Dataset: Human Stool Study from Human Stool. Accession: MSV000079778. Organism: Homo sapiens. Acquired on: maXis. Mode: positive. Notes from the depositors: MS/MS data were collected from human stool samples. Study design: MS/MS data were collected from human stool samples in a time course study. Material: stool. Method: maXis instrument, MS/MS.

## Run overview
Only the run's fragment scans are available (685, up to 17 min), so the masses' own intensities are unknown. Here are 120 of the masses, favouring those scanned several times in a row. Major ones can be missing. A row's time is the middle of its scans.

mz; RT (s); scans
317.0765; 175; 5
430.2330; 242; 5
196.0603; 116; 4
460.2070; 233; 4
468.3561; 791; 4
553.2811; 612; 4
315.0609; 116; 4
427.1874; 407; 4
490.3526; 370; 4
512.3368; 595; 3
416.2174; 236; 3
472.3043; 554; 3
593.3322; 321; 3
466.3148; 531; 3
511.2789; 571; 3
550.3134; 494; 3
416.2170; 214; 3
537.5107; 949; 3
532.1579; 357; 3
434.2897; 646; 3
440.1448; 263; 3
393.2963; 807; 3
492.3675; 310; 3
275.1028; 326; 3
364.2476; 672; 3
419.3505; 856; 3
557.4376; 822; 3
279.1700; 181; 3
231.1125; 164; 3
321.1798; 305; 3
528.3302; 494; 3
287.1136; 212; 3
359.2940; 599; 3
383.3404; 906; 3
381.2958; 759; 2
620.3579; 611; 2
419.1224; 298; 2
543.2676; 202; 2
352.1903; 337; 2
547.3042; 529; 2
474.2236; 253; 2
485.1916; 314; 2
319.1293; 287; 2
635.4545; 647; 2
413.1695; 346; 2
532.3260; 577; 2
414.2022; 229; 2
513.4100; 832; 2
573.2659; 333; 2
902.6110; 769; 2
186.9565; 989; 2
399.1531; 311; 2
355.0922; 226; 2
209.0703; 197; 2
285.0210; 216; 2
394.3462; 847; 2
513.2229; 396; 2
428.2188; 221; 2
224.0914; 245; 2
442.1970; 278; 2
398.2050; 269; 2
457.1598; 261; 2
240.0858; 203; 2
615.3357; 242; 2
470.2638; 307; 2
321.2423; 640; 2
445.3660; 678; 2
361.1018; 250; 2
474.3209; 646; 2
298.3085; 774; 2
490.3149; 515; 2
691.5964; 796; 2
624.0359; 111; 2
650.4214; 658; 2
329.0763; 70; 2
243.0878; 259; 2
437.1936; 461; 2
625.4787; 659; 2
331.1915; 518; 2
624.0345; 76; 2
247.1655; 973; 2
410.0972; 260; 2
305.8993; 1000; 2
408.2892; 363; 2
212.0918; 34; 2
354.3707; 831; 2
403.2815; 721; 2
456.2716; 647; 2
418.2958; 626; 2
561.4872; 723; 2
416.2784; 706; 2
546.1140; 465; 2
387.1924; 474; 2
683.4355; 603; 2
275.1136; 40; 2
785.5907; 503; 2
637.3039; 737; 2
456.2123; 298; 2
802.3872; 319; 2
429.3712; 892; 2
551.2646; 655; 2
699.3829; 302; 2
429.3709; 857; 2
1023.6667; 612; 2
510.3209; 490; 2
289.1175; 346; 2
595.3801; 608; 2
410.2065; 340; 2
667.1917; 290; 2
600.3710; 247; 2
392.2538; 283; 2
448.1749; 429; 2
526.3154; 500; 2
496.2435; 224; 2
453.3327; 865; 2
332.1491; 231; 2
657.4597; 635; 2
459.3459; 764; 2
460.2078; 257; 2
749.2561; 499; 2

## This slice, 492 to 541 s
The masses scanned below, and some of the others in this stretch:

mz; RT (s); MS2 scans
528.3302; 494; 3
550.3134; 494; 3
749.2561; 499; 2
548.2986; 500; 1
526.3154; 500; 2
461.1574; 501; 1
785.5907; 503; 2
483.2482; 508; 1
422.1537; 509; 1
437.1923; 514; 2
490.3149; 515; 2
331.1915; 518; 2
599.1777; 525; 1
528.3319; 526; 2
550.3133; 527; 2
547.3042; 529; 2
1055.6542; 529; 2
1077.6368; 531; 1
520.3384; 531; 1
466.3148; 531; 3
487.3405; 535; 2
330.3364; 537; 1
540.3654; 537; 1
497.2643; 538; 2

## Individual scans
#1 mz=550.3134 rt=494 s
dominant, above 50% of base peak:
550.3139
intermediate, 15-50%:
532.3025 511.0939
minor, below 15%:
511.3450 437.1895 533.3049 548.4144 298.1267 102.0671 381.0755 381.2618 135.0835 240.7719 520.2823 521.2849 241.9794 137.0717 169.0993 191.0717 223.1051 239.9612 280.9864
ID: Composition C31H45NNaO6+; not identified further. This ion alone may not settle the call.

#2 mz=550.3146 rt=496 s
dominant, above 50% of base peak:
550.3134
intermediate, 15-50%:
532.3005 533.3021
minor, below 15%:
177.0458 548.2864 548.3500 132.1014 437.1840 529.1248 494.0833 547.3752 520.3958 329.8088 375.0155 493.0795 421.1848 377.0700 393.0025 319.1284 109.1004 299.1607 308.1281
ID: Tentative composition C31H45NNaO6+. This ion alone may not settle the call.

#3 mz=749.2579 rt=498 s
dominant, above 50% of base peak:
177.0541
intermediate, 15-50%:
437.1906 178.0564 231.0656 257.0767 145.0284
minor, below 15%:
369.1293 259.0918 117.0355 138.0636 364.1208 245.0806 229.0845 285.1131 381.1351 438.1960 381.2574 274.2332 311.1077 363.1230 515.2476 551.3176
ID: Tentative composition C43H41O12+. Confidence 0.53.
Assigned peaks: 515.2476 C32H35O6+; 437.1906 C33H25O+; 381.2574 C29H33+; 363.1230 C22H19O5+; 311.1077 C22H15O2+; 285.1131 C17H17O4+; 245.0806 C14H13O4+; 231.0656 C13H11O4+; 229.0845 C14H13O3+; 177.0541 C10H9O3+; 145.0284 C9H5O2+

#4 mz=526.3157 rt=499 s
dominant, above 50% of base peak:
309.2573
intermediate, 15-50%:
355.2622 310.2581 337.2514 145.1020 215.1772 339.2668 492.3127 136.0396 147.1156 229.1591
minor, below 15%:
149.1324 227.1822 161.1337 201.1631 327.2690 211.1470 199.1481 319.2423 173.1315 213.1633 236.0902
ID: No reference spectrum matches. Formula: undetermined.

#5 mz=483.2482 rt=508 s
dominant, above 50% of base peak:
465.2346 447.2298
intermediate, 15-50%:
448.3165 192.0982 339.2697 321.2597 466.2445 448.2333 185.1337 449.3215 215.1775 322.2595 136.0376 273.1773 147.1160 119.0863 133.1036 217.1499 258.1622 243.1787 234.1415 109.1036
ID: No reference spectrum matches. Formula: undetermined. Precursor loses H2O to 465.2346, 2 H2O to 447.2298.

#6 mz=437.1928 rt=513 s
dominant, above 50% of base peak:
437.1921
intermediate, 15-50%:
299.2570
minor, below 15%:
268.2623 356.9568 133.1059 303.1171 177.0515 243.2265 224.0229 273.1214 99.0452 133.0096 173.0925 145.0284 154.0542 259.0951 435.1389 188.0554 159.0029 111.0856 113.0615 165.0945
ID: Tentative composition C24H30NaO6+. A better scan would help confirm this.

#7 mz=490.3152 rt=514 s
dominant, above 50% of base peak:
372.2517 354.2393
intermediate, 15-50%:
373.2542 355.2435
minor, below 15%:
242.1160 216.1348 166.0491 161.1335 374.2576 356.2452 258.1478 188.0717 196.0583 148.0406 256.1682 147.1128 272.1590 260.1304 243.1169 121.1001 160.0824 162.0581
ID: Ion C28H44NO6+, likely [M+H]+ of C28H43NO6; structure open. Confidence 0.78.
Assigned peaks: 372.2517 C23H34NO3+ loss of C5H10O3; 260.1304 C15H18NO3+; 258.1478 C16H20NO2+; 256.1682 C17H22NO+; 242.1160 C15H16NO2+; 196.0583 C9H10NO4+; 188.0717 C11H10NO2+; 166.0491 C8H8NO3+; 161.1335 C12H17+; 148.0406 C8H6NO2+; 121.1001 C9H13+

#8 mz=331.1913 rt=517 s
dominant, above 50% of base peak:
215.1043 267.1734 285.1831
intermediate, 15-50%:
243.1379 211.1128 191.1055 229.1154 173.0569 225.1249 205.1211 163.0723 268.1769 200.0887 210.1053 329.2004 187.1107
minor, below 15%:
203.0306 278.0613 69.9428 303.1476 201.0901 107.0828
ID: [M+H]+ of C20H26O4; a weak lead is Carnosol, CC(C)c1cc2c(c(O)c1O)C13CCCC(C)(C)C1CC2OC3=O or something close to it. Confidence 0.56.
Structure candidates for C20H26O4 [M+H]+, most likely first: Carnosol, CC(C)c1cc2c(c(O)c1O)C13CCCC(C)(C)C1CC2OC3=O, p=0.35; CC(C)c1cc(O)c2c(c1O)C1CC3C(C)(C)CCCC23C(=O)O1, p=0.11; none of these, p=0.54
Assigned peaks: 285.1831 C19H25O2+ loss of CH2O2; 267.1734 C19H23O+ loss of CH2O2 + H2O; 243.1379 C16H19O2+ loss of C4H8O2; 225.1249 C16H17O+ loss of C4H10O3; 215.1043 C14H15O2+ loss of C6H12O2; 211.1128 C15H15O+ loss of C5H12O3; 205.1211 C13H17O2+ loss of C7H10O2; 201.0901 C13H13O2+ loss of C7H14O2; 191.1055 C12H15O2+ loss of C8H12O2; 187.1107 C13H15O+ loss of C7H12O3

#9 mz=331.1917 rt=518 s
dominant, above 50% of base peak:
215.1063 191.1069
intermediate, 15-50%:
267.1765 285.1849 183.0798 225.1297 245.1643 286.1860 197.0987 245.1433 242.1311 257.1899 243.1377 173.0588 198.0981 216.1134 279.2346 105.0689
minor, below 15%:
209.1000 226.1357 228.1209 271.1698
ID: [M+H]+ of C20H26O4; a weak lead is Carnosol, CC(C)c1cc2c(c(O)c1O)C13CCCC(C)(C)C1CC2OC3=O or something close to it. Confidence 0.56.
Structure candidates for C20H26O4 [M+H]+, most likely first: Carnosol, CC(C)c1cc2c(c(O)c1O)C13CCCC(C)(C)C1CC2OC3=O, p=0.35; CC(C)c1cc(O)c2c(c1O)C1CC3C(C)(C)CCCC23C(=O)O1, p=0.21; none of these, p=0.44
Assigned peaks: 285.1849 C19H25O2+ loss of CH2O2; 271.1698 C18H23O2+ loss of C2H4O2; 267.1765 C19H23O+ loss of CH2O2 + H2O; 257.1899 C18H25O+ loss of C2H2O3; 243.1377 C16H19O2+ loss of C4H8O2; 225.1297 C16H17O+ loss of C4H10O3; 215.1063 C14H15O2+ loss of C6H12O2; 191.1069 C12H15O2+ loss of C8H12O2; 183.0798 C13H11O+ loss of C7H16O3; 173.0588 C11H9O2+ loss of C9H18O2; 105.0689 C8H9+

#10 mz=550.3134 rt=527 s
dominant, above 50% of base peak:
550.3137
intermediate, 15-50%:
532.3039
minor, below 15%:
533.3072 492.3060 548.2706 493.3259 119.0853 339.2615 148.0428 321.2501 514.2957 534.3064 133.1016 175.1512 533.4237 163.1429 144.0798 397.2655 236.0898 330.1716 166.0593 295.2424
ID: Ion C31H45NNaO6+, likely [M+Na]+ of C31H45NO6; structure open. Confidence 0.91. Class: Steroids and steroid derivatives. A better scan would help confirm this.
Structure candidates for C31H45NO6 [M+Na]+, most likely first: CC(CCC(=O)Nc1ccc(O)c(C(=O)O)c1)C1CCC2C3CCC4CC(O)CCC4(C)C3CC(O)C12C (in silico), p=0.13; CC(CCC(=O)Nc1ccc(O)c(C(=O)O)c1)C1CCC2C3C(O)CC4CC(O)CCC4(C)C3CCC12C, p=0.04; none of these, p=0.83
Assigned peaks: 550.3137 precursor; 532.3039 C31H43NNaO5+ loss of H2O; 133.1016 C10H13+; 119.0853 C9H11+

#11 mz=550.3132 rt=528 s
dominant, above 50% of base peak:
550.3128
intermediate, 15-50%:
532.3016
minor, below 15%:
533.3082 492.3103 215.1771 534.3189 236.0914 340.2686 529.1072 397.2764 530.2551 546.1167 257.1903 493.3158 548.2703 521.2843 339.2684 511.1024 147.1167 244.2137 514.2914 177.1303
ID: Tentative composition C31H45NNaO6+. Confidence 0.57.
Assigned peaks: 550.3128 precursor; 532.3016 C31H43NNaO5+ loss of H2O; 521.2843 C30H42NaO6+ loss of CH3N; 397.2764 C26H37O3+ loss of C5H8NNaO3; 147.1167 C11H15+

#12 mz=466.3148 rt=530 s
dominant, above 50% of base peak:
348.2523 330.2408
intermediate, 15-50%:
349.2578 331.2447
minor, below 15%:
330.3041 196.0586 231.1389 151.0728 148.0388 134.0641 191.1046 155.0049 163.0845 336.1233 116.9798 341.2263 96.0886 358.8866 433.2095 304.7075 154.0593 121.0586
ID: Ion C26H44NO6+, likely [M+H]+ of C26H43NO6; structure open. A better scan would help confirm this. Confidence 0.73.
Assigned peaks: 348.2523 C21H34NO3+ loss of C5H10O3; 330.3041 C19H40NO3+ loss of C7H4O3; 330.2408 C21H32NO2+ loss of C5H12O4; 231.1389 C15H19O2+; 196.0586 C9H10NO4+; 191.1046 C12H15O2+; 148.0388 C8H6NO2+

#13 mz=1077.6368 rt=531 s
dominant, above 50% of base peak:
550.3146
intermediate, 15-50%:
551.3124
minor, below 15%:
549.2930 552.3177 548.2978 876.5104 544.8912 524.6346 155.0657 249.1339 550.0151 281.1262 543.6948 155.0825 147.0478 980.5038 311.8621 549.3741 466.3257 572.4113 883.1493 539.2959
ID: Elutes with scan 10, and together they fit one molecule, C31H45NO6, as [M+Na]+ there and [2M+Na]+ here. The ion is then C62H90N2NaO12+.

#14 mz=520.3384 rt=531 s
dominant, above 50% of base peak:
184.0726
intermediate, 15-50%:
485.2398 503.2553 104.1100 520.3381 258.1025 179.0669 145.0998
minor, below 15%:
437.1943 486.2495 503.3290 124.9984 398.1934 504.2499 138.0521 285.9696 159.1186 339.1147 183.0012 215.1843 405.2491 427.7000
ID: Tentative composition C26H51NO7P+.

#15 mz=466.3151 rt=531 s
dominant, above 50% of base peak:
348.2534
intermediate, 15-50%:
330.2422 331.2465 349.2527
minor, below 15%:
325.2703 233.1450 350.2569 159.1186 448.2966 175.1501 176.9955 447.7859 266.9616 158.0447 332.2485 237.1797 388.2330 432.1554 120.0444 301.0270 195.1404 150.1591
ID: Tentative composition C26H44NO6+. A better scan would help confirm this. Confidence 0.76.
Assigned peaks: 349.2527 C25H33O+; 348.2534 C21H34NO3+ loss of C5H10O3; 330.2422 C21H32NO2+ loss of C5H12O4; 325.2703 C20H37O3+ loss of C6H7NO3; 195.1404 C12H19O2+; 175.1501 C13H19+; 159.1186 C12H15+; 158.0447 C6H8NO4+; 120.0444 C7H6NO+

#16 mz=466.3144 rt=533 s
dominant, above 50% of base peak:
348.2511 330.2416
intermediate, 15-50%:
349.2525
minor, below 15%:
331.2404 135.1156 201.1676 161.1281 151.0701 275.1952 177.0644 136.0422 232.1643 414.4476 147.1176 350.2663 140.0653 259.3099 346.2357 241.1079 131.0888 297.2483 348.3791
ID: Tentative composition C26H44NO6+. A better scan would help confirm this. Confidence 0.78.
Assigned peaks: 346.2357 C21H32NO3+ loss of C5H12O3; 331.2404 C25H31+; 330.2416 C21H32NO2+ loss of C5H12O4; 241.1079 C12H17O5+; 147.1176 C11H15+; 135.1156 C10H15+

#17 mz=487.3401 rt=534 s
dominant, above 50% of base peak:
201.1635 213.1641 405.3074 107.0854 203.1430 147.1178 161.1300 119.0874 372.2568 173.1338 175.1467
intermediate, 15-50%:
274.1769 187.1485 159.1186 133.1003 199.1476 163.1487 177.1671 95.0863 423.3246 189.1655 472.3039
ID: Ion C30H47O5+, likely [M+H]+ of C30H46O5; structure open. Confidence 0.85.
Structure candidates for C30H46O5 [M+H]+, most likely first: Quillaic acid, CC1(C)CCC2(C(=O)O)C(O)CC3(C)C(=CCC4C5(C)CCC(O)C(C)(C=O)C5CCC43C)C2C1, p=0.31; 1-oxo-3beta,23-dihydroxyolean-12-en-28-oic acid, CC1(C)CCC2(C(=O)O)CCC3(C)C(=CCC4C5(C)C(=O)CC(O)C(C)(CO)C5CCC43C)C2C1, p=0.06; CC1(C)CCC23CCC4(C)C5(C)CCC6C(C)(C)C(O)C(O)CC6(C)C5CC(=O)C4(OC2=O)C3C1, p=0.03; none of these, p=0.60
Assigned peaks: 423.3246 C29H43O2+ loss of CH2O2 + H2O; 213.1641 C16H21+; 203.1430 C14H19O+; 201.1635 C15H21+; 199.1476 C15H19+; 189.1655 C14H21+; 187.1485 C14H19+; 175.1467 C13H19+; 173.1338 C13H17+; 163.1487 C12H19+; 159.1186 C12H15+; 147.1178 C11H15+; 133.1003 C10H13+; 119.0874 C9H11+; 107.0854 C8H11+; 95.0863 C7H11+

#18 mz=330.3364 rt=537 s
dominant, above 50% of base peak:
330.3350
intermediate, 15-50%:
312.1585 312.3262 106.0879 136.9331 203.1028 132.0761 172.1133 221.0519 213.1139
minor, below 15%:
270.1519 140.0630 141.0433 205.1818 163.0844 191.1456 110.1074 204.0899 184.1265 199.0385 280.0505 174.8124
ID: Tentative composition C20H44NO2+. Some main peaks are unassigned, so the spectrum may be mixed.

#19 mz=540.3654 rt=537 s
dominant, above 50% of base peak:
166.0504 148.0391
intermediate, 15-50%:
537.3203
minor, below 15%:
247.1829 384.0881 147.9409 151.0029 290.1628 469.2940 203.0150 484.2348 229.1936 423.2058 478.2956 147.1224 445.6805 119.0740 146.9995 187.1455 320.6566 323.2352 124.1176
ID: [M+H]+ of C33H49NO5; probably Phe-DCA, CC(CCC(=O)NC(Cc1ccccc1)C(=O)O)C1CCC2C3CCC4CC(O)CCC4(C)C3CC(O)C12C or a near isomer. Confidence 0.70. Class: Steroids and steroid derivatives. A better scan would help confirm this.
Structure candidates for C33H49NO5 [M+H]+, most likely first: Phe-DCA, CC(CCC(=O)NC(Cc1ccccc1)C(=O)O)C1CCC2C3CCC4CC(O)CCC4(C)C3CC(O)C12C, p=0.14; CC(CCC(=O)NC(Cc1ccccc1)C(=O)O)C1CCC2C3C(O)CC4CCCCC4(C)C3CC(O)C12C (in silico), p=0.06; Phenylalanine conjugated chenodeoxycholic acid, CC(CCC(=O)NC(Cc1ccccc1)C(=O)O)C1CCC2C3C(O)CC4CC(O)CCC4(C)C3CCC12C, p=0.04; none of these, p=0.76
Assigned peaks: 478.2956 C30H40NO4+; 469.2940 C29H41O5+ loss of C4H9N; 323.2352 C23H31O+; 229.1936 C17H25+; 166.0504 C8H8NO3+; 148.0391 C8H6NO2+

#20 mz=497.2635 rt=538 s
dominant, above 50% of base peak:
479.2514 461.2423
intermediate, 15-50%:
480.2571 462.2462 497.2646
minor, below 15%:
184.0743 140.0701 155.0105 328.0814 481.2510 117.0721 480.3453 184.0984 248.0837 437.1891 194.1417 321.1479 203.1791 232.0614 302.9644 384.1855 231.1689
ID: Tentative composition C28H37N2O6+. Confidence 0.57.
Assigned peaks: 497.2646 precursor; 479.2514 C28H35N2O5+ loss of H2O; 461.2423 C28H33N2O4+ loss of 2 H2O; 328.0814 C17H14NO6+ loss of C11H23N; 232.0614 C12H10NO4+; 231.1689 C11H23N2O3+; 203.1791 C15H23+; 184.0984 C9H14NO3+; 155.0105 C5H3N2O4+; 140.0701 C7H10NO2+

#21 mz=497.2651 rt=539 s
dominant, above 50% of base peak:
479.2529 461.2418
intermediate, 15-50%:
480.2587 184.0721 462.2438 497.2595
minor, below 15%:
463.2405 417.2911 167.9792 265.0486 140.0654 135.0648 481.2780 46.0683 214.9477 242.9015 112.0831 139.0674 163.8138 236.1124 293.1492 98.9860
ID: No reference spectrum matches. Formula: undetermined. Precursor loses H2O to 479.2529, 2 H2O to 461.2418.

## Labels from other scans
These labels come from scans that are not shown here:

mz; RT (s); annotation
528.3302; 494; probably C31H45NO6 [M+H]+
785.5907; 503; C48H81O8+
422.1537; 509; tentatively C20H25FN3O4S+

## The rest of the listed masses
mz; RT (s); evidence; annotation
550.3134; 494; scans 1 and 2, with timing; probably [M+Na]+ of the molecule that gives 528.3302 (C31H45NO6)
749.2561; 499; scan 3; tentatively C43H41O12+
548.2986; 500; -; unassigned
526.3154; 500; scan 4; unassigned
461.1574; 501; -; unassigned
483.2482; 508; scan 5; unassigned
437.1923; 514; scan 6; tentatively C24H30NaO6+
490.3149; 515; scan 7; probably C28H43NO6 [M+H]+
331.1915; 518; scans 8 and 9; tentatively Carnosol or an isomer, C20H26O4 [M+H]+
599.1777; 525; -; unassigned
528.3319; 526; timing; probably [M+H]+ of the molecule that gives 550.3133 (C31H45NO6)
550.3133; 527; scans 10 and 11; probably C31H45NO6 [M+Na]+
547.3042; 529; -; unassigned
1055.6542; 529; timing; probably [2M+H]+ of the molecule that gives 550.3133 (C31H45NO6)
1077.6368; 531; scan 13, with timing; probably [2M+Na]+ of the molecule that gives 550.3133 (C31H45NO6)
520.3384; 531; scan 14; tentatively C26H51NO7P+
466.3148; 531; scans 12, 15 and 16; probably C26H43NO6 [M+H]+
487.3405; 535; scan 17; probably C30H46O5 [M+H]+
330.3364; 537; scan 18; tentatively C20H44NO2+ (the spectrum may be mixed)
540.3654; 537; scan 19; likely Phe-DCA or an isomer, C33H49NO5 [M+H]+
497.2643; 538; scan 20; tentatively C28H37N2O6+

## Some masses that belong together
- At 494 s, 2 masses probably come from one molecule, C31H45NO6: 528.3302 [M+H]+ and 550.3134 [M+Na]+.
- At 527 s, 4 masses probably come from one molecule, C31H45NO6: 550.3133 [M+Na]+, 528.3319 [M+H]+, 1055.6542 [2M+H]+ and 1077.6368 [2M+Na]+.